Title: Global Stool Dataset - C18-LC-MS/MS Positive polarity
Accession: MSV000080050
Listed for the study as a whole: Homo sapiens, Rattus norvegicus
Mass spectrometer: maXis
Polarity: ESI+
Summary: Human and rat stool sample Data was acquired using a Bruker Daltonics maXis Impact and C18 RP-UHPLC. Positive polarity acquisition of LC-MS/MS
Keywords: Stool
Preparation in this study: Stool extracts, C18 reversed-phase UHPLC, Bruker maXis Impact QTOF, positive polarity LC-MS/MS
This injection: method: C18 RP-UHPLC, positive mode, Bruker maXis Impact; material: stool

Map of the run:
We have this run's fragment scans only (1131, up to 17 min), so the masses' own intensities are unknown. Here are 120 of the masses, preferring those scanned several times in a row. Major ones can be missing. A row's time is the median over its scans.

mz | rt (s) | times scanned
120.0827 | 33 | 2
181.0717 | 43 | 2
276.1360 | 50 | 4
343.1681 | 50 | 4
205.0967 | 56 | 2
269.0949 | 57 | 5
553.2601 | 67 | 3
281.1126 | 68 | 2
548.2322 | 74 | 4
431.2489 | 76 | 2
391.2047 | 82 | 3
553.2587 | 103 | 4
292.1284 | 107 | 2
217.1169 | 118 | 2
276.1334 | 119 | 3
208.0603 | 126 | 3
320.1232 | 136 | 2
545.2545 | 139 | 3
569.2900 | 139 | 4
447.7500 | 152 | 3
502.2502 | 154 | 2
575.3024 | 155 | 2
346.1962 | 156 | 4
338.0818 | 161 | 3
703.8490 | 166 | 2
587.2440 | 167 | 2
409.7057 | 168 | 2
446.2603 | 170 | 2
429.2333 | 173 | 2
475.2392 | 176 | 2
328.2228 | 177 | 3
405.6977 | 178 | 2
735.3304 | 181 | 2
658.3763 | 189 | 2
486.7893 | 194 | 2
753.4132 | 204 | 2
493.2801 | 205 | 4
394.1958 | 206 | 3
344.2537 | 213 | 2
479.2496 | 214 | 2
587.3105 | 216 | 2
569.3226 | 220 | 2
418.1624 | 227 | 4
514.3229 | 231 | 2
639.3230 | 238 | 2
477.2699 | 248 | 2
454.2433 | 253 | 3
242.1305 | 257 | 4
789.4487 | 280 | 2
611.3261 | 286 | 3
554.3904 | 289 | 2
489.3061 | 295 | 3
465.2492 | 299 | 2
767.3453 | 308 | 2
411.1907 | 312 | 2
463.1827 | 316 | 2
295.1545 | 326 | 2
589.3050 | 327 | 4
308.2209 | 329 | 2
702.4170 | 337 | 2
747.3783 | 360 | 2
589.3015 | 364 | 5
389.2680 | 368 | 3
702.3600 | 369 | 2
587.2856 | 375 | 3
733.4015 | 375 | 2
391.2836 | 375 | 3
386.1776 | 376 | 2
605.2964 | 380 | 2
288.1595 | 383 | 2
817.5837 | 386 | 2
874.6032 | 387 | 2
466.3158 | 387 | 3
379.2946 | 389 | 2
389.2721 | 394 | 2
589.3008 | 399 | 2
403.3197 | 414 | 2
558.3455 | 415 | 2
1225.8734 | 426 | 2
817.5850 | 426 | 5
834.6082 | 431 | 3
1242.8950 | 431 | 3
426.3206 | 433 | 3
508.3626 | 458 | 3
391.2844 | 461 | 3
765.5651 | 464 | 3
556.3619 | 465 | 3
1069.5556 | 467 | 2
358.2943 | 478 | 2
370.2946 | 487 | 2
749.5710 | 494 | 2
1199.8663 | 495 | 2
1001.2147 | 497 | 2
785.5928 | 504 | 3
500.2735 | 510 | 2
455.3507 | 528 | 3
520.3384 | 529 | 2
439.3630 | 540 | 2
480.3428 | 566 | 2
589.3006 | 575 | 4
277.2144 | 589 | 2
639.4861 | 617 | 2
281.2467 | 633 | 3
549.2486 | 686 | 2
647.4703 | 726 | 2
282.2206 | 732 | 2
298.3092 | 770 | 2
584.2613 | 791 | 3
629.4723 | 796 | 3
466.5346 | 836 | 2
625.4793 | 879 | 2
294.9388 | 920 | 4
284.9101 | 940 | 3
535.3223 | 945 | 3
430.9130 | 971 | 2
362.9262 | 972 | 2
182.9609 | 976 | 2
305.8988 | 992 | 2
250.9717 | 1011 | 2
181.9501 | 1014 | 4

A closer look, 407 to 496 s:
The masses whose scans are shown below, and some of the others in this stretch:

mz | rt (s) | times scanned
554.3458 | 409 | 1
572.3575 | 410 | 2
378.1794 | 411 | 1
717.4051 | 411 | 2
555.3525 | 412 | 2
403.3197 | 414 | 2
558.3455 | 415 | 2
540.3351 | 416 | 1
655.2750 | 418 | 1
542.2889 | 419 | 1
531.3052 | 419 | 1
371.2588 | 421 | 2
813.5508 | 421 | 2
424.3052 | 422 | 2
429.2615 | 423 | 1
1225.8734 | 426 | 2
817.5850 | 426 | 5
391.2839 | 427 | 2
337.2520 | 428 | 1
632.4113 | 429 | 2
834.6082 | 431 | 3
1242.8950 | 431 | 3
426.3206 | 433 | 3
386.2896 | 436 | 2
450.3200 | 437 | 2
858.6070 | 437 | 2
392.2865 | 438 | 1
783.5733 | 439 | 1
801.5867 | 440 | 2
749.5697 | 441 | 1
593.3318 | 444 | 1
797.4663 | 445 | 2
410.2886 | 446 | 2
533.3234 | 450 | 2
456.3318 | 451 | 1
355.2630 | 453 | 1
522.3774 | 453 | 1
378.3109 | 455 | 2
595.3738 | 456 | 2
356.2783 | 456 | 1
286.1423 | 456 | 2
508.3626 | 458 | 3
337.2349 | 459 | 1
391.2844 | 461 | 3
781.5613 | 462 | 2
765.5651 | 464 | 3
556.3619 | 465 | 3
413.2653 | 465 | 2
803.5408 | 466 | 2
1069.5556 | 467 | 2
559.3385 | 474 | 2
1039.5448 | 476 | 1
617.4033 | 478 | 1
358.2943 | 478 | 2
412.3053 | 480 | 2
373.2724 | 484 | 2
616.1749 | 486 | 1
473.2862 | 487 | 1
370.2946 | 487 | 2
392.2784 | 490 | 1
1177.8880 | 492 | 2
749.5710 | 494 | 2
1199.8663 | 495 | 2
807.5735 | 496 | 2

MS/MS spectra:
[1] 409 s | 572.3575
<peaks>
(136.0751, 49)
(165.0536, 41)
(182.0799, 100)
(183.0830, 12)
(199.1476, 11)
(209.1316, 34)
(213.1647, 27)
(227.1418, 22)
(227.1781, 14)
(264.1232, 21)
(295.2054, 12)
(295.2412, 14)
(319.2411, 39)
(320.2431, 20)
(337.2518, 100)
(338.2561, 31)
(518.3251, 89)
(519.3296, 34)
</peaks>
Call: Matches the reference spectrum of Tyr-CA. Formula C33H49NO7, ion [M+H]+, structure C12CC(O)C3(C)C(C(C)CCC(=O)NC(Cc4ccc(O)cc4)C(=O)O)CCC3C1C(O)CC1CC(O)CCC12C.

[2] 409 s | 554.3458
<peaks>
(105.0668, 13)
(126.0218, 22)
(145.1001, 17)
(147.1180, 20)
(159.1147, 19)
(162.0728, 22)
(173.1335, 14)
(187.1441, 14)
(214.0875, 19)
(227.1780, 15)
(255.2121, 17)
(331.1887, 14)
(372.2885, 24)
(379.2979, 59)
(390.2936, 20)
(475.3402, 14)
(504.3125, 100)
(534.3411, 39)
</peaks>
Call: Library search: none. No formula scored well. Neutral losses: HF to 534.3411. Small ions: 145.1001 C11H13+.

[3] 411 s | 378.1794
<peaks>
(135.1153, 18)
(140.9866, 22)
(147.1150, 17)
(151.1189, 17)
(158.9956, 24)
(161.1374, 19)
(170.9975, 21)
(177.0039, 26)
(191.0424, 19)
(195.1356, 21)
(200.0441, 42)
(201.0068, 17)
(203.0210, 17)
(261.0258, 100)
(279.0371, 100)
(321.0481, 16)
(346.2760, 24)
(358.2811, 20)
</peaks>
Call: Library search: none. No formula scored well.

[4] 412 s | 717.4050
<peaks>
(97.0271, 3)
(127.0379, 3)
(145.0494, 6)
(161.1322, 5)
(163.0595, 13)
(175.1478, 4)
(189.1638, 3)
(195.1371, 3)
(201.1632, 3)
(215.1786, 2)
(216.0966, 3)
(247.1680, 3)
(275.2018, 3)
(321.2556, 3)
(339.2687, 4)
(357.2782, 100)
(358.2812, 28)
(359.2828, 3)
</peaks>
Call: Ion formula C36H61O14+; adduct and structure open. Likely class: Steroids and steroid derivatives.

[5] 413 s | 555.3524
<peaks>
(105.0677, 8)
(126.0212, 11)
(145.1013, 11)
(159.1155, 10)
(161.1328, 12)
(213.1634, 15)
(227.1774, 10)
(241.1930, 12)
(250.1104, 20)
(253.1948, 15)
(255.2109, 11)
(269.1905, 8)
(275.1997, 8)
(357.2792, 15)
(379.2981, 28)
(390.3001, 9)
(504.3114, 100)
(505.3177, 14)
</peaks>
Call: Ion formula probably C30H51O9+.

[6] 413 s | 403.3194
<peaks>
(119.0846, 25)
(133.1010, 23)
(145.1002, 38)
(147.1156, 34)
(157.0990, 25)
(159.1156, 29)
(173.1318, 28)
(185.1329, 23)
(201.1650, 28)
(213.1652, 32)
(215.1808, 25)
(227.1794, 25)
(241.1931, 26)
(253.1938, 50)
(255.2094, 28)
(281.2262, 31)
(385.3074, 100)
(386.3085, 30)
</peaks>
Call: C26H46O5, [M+H-2H2O]+, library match (level 2). SMILES CC(CCC(O)CCO)C1CCC2C3C(O)CC4CC(O)CCC4(C)C3CC(O)C12C. Class: Lipids and lipid-like molecules / Steroids and steroid derivatives.

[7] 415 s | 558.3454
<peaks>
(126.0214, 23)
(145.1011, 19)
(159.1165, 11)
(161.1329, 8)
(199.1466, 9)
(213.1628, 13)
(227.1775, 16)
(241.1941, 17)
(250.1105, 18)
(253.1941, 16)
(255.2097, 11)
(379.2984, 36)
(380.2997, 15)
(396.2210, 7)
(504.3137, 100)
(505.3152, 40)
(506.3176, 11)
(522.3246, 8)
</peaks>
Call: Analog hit: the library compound | CC(CCC(=O)NCCS(=O)(=O)O)C1C(O)CC2C3C(O)CC4CC(O)CCC4(C)C3CCC21C | [M+H]+ | delta +42.0470 | +C3H6. Ion C29H52NO7S+, neutral C29H51NO7S. Treat the relationship as a lead only.

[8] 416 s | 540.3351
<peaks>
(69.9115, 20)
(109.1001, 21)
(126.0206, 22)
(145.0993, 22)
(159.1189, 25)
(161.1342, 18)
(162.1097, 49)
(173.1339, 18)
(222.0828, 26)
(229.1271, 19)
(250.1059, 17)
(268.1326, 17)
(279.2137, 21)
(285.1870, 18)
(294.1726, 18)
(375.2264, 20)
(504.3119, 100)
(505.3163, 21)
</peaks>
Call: Ion formula probably C29H50NO6S+.

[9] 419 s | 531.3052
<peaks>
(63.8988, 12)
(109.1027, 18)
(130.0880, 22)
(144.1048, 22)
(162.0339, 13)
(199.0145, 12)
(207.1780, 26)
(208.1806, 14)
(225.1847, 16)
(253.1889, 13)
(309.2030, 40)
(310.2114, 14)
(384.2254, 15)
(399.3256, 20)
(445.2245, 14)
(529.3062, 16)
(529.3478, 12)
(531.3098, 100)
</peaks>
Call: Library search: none. No formula scored well.

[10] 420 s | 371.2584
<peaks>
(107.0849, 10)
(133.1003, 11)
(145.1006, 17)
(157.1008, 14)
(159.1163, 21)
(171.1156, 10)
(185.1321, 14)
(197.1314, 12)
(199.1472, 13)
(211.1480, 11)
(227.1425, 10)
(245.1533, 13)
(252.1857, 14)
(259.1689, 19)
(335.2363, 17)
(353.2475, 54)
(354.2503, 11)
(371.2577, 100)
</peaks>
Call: Ion formula C24H35O3+; adduct and structure open. Likely class: Steroids and steroid derivatives. Possibly formed in the source.

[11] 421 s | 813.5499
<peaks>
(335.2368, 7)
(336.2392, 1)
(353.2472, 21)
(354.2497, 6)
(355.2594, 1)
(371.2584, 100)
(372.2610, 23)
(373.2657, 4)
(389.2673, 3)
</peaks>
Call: Ion formula C48H77O10+; adduct and structure open. Likely class: Steroids and steroid derivatives.

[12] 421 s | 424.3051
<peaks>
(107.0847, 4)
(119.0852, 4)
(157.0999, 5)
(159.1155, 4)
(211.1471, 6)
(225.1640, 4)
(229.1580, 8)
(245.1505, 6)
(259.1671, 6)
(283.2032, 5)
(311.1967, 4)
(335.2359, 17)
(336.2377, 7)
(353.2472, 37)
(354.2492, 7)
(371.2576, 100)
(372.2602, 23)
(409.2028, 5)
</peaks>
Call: Likely 3-Dehydrocholic acid, CC(CCC(=O)O)C1CCC2C3C(O)CC4CC(=O)CCC4(C)C3CC(O)C12C or a close isomer (C24H38O5, [M+NH4]+). Likely class: Steroids and steroid derivatives.
Possible structures for C24H38O5 [M+NH4]+ (probability): 3-Dehydrocholic acid, CC(CCC(=O)O)C1CCC2C3C(O)CC4CC(=O)CCC4(C)C3CC(O)C12C, p=0.38 | something else, p=0.62

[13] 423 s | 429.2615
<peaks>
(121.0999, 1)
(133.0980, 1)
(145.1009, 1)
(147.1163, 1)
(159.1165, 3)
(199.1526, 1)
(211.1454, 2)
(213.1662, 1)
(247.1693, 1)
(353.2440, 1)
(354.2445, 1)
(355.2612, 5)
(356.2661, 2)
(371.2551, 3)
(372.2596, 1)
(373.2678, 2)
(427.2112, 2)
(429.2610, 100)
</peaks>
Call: Comes out with scan 12, and together they fit one molecule, C24H38O5, as [M+NH4]+ there and [M+Na]+ here. The ion is then C24H38NaO5+.

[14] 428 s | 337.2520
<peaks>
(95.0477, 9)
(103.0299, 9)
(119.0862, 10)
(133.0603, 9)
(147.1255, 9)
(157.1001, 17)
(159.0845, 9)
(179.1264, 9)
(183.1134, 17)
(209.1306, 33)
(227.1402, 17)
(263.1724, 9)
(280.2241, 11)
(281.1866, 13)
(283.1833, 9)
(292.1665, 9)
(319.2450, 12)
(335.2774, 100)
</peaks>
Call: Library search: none. No formula scored well. Small ions: 157.1001 C12H13+, 119.0862 C9H11+.

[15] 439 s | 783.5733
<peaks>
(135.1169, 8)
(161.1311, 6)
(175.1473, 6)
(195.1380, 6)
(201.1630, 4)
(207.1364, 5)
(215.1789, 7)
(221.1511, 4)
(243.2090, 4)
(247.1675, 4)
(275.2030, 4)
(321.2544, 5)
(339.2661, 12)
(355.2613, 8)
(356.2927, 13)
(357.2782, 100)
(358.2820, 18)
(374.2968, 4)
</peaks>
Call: Tentatively CC(CCC(=O)O)C1CCC2C3C(O)CC4CC(OC(=O)CCC(C)C5CCC6C7C(O)CC8CC(O)CCC8(C)C7CC(O)C56C)CCC4(C)C3CCC12C or a related isomer (C48H78O8, [M+H]+).
Possible structures for C48H78O8 [M+H]+ (probability): CC(CCC(=O)O)C1CCC2C3C(O)CC4CC(OC(=O)CCC(C)C5CCC6C7C(O)CC8CC(O)CCC8(C)C7CC(O)C56C)CCC4(C)C3CCC12C, p=0.25 | CC(CCC(=O)OC1CCC2(C)C(C1)CC(O)C1C2CC(O)C2(C)C(C(C)CCC(=O)O)CCC12)C1CCC2C3CCC4CC(O)CCC4(C)C3CC(O)C12C, p=0.10 | CC(CCC(=O)OC1CCC2(C)C(C1)CC(O)C1C2CC(O)C2(C)C(C(C)CCC(=O)O)CCC12)C1CCC2C3C(O)CC4CC(O)CCC4(C)C3CCC12C, p=0.07 | something else, p=0.58

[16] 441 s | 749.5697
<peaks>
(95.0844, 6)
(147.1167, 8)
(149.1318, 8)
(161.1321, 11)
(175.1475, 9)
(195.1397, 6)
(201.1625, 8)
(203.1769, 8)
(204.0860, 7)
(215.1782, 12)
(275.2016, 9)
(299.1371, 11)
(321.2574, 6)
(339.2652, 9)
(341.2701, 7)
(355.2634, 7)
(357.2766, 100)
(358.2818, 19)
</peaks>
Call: Ion formula probably C48H77O6+.

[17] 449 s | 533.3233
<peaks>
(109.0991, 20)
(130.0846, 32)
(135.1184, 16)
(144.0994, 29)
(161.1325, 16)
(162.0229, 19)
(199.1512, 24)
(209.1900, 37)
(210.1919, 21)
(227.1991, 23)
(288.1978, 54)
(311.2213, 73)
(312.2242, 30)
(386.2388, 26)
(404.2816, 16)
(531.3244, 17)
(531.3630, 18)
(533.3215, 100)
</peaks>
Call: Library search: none. No formula scored well. Neutral losses: C5H7NO3 to 404.2816. Small ions: 161.1325 C12H17+.

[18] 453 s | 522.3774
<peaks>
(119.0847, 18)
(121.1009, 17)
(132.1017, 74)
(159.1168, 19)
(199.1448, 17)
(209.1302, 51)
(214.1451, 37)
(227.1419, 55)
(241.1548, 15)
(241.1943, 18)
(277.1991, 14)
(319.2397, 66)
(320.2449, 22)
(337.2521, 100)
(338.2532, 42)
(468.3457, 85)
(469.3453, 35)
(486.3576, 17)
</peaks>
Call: Ion formula C30H52NO6+; adduct and structure open. Likely class: Steroids and steroid derivatives.

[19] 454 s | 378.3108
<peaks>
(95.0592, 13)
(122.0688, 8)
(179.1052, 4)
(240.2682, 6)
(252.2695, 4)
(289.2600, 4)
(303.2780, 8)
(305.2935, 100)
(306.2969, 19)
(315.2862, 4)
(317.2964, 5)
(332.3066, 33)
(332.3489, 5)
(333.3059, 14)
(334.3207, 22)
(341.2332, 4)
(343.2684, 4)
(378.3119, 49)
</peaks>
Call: Ion C22H40N3O2+, likely [M+H]+ of C22H39N3O2; structure open. Likely class: Carboxylic acids and derivatives.
Possible structures for C22H39N3O2 [M+H]+ (probability): CCCCCCCCCCCCCCCC1NC(C(=O)O)Cc2[nH]cnc21 (in silico), p=0.19 | something else, p=0.81

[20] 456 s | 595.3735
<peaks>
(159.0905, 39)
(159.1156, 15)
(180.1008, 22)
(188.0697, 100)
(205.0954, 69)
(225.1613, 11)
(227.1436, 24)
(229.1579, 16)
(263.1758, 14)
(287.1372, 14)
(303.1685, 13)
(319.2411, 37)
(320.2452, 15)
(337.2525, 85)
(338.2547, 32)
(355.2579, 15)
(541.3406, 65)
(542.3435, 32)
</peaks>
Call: Tentative: Trp-CA (C35H50N2O6, [M+H]+), CC(CCC(=O)NC(Cc1c[nH]c2ccccc12)C(=O)O)C1CCC2C3C(O)CC4CC(O)CCC4(C)C3CC(O)C12C, or a close isomer.

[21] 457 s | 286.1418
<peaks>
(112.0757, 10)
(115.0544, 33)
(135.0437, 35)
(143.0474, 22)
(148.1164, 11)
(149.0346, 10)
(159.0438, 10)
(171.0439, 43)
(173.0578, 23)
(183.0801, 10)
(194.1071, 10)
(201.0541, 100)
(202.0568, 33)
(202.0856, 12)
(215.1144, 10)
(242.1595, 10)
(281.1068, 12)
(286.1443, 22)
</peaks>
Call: [M+H]+ of C17H19NO3, probably Piperine, O=C(C=CC=Cc1ccc2c(c1)OCO2)N1CCCCC1. Likely class: Benzodioxoles.
Possible structures for C17H19NO3 [M+H]+ (probability): Piperine, O=C(C=CC=Cc1ccc2c(c1)OCO2)N1CCCCC1, p=0.79 | O=C(C=CC=Cc1cccc2c1OCO2)N1CCCCC1, p=0.04 | something else, p=0.17

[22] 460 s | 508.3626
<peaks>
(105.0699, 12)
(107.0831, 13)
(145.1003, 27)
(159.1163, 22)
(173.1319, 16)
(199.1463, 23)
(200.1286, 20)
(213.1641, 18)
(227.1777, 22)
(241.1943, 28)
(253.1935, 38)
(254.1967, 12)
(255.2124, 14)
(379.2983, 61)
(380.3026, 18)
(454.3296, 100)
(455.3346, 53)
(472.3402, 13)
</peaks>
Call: Level 3: related to the [M+H-H2O]+ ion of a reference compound, CC(CCC(O)CCO)C1CCC2C3C(O)CC4CC(O)CCC4(C)C3CC(O)C12C, with +C3H5NO2 (+87.0320 Da). That gives C29H50NO6+. The link is tentative.

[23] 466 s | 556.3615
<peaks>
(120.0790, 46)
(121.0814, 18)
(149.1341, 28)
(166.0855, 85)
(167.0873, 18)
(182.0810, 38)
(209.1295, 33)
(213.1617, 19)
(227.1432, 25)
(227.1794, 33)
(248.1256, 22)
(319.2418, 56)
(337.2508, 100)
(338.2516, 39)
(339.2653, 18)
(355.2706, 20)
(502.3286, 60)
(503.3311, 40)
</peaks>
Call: Tentative: Phe-CA (C33H49NO6, [M+H]+), CC(CCC(=O)NC(Cc1ccccc1)C(=O)O)C1CCC2C3C(O)CC4CC(O)CCC4(C)C3CC(O)C12C, or a close isomer.

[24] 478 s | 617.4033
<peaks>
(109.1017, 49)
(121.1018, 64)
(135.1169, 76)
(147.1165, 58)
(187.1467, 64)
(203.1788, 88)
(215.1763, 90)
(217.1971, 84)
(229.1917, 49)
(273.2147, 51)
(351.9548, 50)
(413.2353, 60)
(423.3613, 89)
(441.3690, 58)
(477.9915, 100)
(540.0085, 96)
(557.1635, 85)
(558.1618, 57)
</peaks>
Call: Ion formula probably C36H57O8+.

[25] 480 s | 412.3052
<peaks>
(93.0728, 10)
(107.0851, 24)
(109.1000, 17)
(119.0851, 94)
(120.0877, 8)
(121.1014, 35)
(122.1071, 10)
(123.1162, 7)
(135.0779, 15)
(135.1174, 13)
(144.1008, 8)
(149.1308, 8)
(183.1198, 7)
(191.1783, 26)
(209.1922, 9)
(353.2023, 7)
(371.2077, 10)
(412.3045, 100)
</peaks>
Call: Ion formula C23H42NO5+; adduct and structure open.

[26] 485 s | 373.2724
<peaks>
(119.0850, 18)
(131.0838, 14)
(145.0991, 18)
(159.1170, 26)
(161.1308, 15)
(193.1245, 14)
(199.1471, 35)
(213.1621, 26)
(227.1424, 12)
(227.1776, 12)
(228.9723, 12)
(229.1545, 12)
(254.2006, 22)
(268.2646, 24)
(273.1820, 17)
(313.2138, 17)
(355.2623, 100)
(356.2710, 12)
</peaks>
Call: Ion formula C24H37O3+; adduct and structure open. Likely class: Steroids and steroid derivatives.

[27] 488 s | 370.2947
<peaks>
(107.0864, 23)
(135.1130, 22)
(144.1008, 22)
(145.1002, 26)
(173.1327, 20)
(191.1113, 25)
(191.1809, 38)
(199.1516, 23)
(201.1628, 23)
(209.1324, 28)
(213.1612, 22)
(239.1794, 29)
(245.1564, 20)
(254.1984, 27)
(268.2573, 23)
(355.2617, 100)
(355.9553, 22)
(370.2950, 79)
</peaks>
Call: Ion formula probably C21H40NO4+. Some main peaks are unassigned, so the spectrum may be mixed.

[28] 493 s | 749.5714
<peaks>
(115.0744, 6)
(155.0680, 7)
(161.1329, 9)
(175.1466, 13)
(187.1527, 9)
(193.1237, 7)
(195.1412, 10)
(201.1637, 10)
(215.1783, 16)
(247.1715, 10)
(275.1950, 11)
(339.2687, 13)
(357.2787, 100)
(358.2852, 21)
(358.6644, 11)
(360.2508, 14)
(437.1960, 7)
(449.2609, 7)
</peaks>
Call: Ion formula probably C48H77O6+.

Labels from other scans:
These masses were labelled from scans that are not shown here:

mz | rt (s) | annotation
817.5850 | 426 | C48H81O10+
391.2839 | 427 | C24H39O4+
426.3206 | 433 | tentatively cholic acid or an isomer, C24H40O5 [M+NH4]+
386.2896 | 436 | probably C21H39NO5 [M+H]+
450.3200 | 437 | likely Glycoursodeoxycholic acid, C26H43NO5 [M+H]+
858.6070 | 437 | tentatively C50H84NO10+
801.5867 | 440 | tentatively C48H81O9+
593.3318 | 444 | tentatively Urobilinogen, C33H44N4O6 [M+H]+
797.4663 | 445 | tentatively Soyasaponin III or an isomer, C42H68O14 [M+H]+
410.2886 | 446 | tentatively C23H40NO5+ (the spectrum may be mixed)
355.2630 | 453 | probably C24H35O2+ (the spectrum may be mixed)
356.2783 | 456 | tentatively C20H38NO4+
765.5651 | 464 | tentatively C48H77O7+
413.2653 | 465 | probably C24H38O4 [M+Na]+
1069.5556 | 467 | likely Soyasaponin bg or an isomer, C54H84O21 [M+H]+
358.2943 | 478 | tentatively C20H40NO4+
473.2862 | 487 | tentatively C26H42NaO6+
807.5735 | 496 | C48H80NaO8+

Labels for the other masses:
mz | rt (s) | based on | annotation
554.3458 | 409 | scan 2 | unknown
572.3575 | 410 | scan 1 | putatively Tyr-CA, C33H49NO7 [M+H]+
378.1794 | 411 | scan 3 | unknown
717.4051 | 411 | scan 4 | C36H61O14+
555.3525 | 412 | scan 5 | tentatively C30H51O9+
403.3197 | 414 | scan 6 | putatively CC(CCC(O)CCO)C1CCC2C3C(O)CC4CC(O)CCC4(C)C3CC(O)C12C, C26H46O5 [M+H-2H2O]+
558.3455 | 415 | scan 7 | probably C29H51NO7S [M+H]+
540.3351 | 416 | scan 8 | tentatively C29H50NO6S+
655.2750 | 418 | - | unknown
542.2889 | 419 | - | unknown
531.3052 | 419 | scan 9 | unknown
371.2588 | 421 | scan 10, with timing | probably [M+H-2H2O]+ of the molecule that gives 424.3052 (likely 3-Dehydrocholic acid or an isomer)
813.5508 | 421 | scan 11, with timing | probably [2M+H]+ of the molecule that gives 424.3052 (likely 3-Dehydrocholic acid or an isomer)
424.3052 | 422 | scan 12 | likely 3-Dehydrocholic acid or an isomer, C24H38O5 [M+NH4]+
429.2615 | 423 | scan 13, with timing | probably [M+Na]+ of the molecule that gives 424.3052 (likely 3-Dehydrocholic acid or an isomer)
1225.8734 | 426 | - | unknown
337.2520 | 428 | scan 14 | unknown
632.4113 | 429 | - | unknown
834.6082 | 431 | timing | probably [2M+NH4]+ of the molecule that gives 426.3206 (tentatively cholic acid or an isomer)
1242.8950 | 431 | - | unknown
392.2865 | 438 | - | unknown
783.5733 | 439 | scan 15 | tentatively CC(CCC(=O)O)C1CCC2C3C(O)CC4CC(OC(=O)CCC(C)C5CCC6C7C(O)CC8CC(O)CCC8(C)C7CC(O)C56C)CCC4(C)C3CCC12C or an isomer, C48H78O8 [M+H]+
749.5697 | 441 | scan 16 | tentatively C48H77O6+
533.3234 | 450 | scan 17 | unknown
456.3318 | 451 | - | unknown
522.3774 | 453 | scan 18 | C30H52NO6+
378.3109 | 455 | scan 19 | probably C22H39N3O2 [M+H]+
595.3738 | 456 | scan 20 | tentatively Trp-CA or an isomer, C35H50N2O6 [M+H]+
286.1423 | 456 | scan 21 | likely Piperine, C17H19NO3 [M+H]+
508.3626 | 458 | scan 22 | C29H50NO6+
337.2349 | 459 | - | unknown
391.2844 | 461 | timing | probably [M+H]+ of the molecule that gives 413.2653 (C24H38O4)
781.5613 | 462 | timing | probably [2M+H]+ of the molecule that gives 413.2653 (C24H38O4)
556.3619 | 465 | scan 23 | tentatively Phe-CA or an isomer, C33H49NO6 [M+H]+
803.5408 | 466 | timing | probably [2M+Na]+ of the molecule that gives 413.2653 (C24H38O4)
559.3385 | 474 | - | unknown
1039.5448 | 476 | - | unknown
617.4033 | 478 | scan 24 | tentatively C36H57O8+
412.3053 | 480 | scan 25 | C23H42NO5+
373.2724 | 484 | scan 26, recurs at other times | C24H37O3+ (perhaps background, or a peak's tail)
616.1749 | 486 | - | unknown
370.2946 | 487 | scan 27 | tentatively C21H40NO4+ (the spectrum may be mixed)
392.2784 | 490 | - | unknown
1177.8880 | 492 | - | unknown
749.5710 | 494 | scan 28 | tentatively C48H77O6+
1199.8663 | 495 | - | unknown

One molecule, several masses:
- At 422 s, 4 masses probably come from one molecule, likely 3-Dehydrocholic acid or an isomer (C24H38O5): 424.3052 [M+NH4]+, 429.2615 [M+Na]+, 371.2588 [M+H-2H2O]+ and 813.5508 [2M+H]+.
- At 433 s, 2 masses probably come from one molecule, tentatively cholic acid or an isomer (C24H40O5): 426.3206 [M+NH4]+ and 834.6082 [2M+NH4]+.
- At 465 s, 4 masses probably come from one molecule, C24H38O4: 413.2653 [M+Na]+, 391.2844 [M+H]+, 781.5613 [2M+H]+ and 803.5408 [2M+Na]+.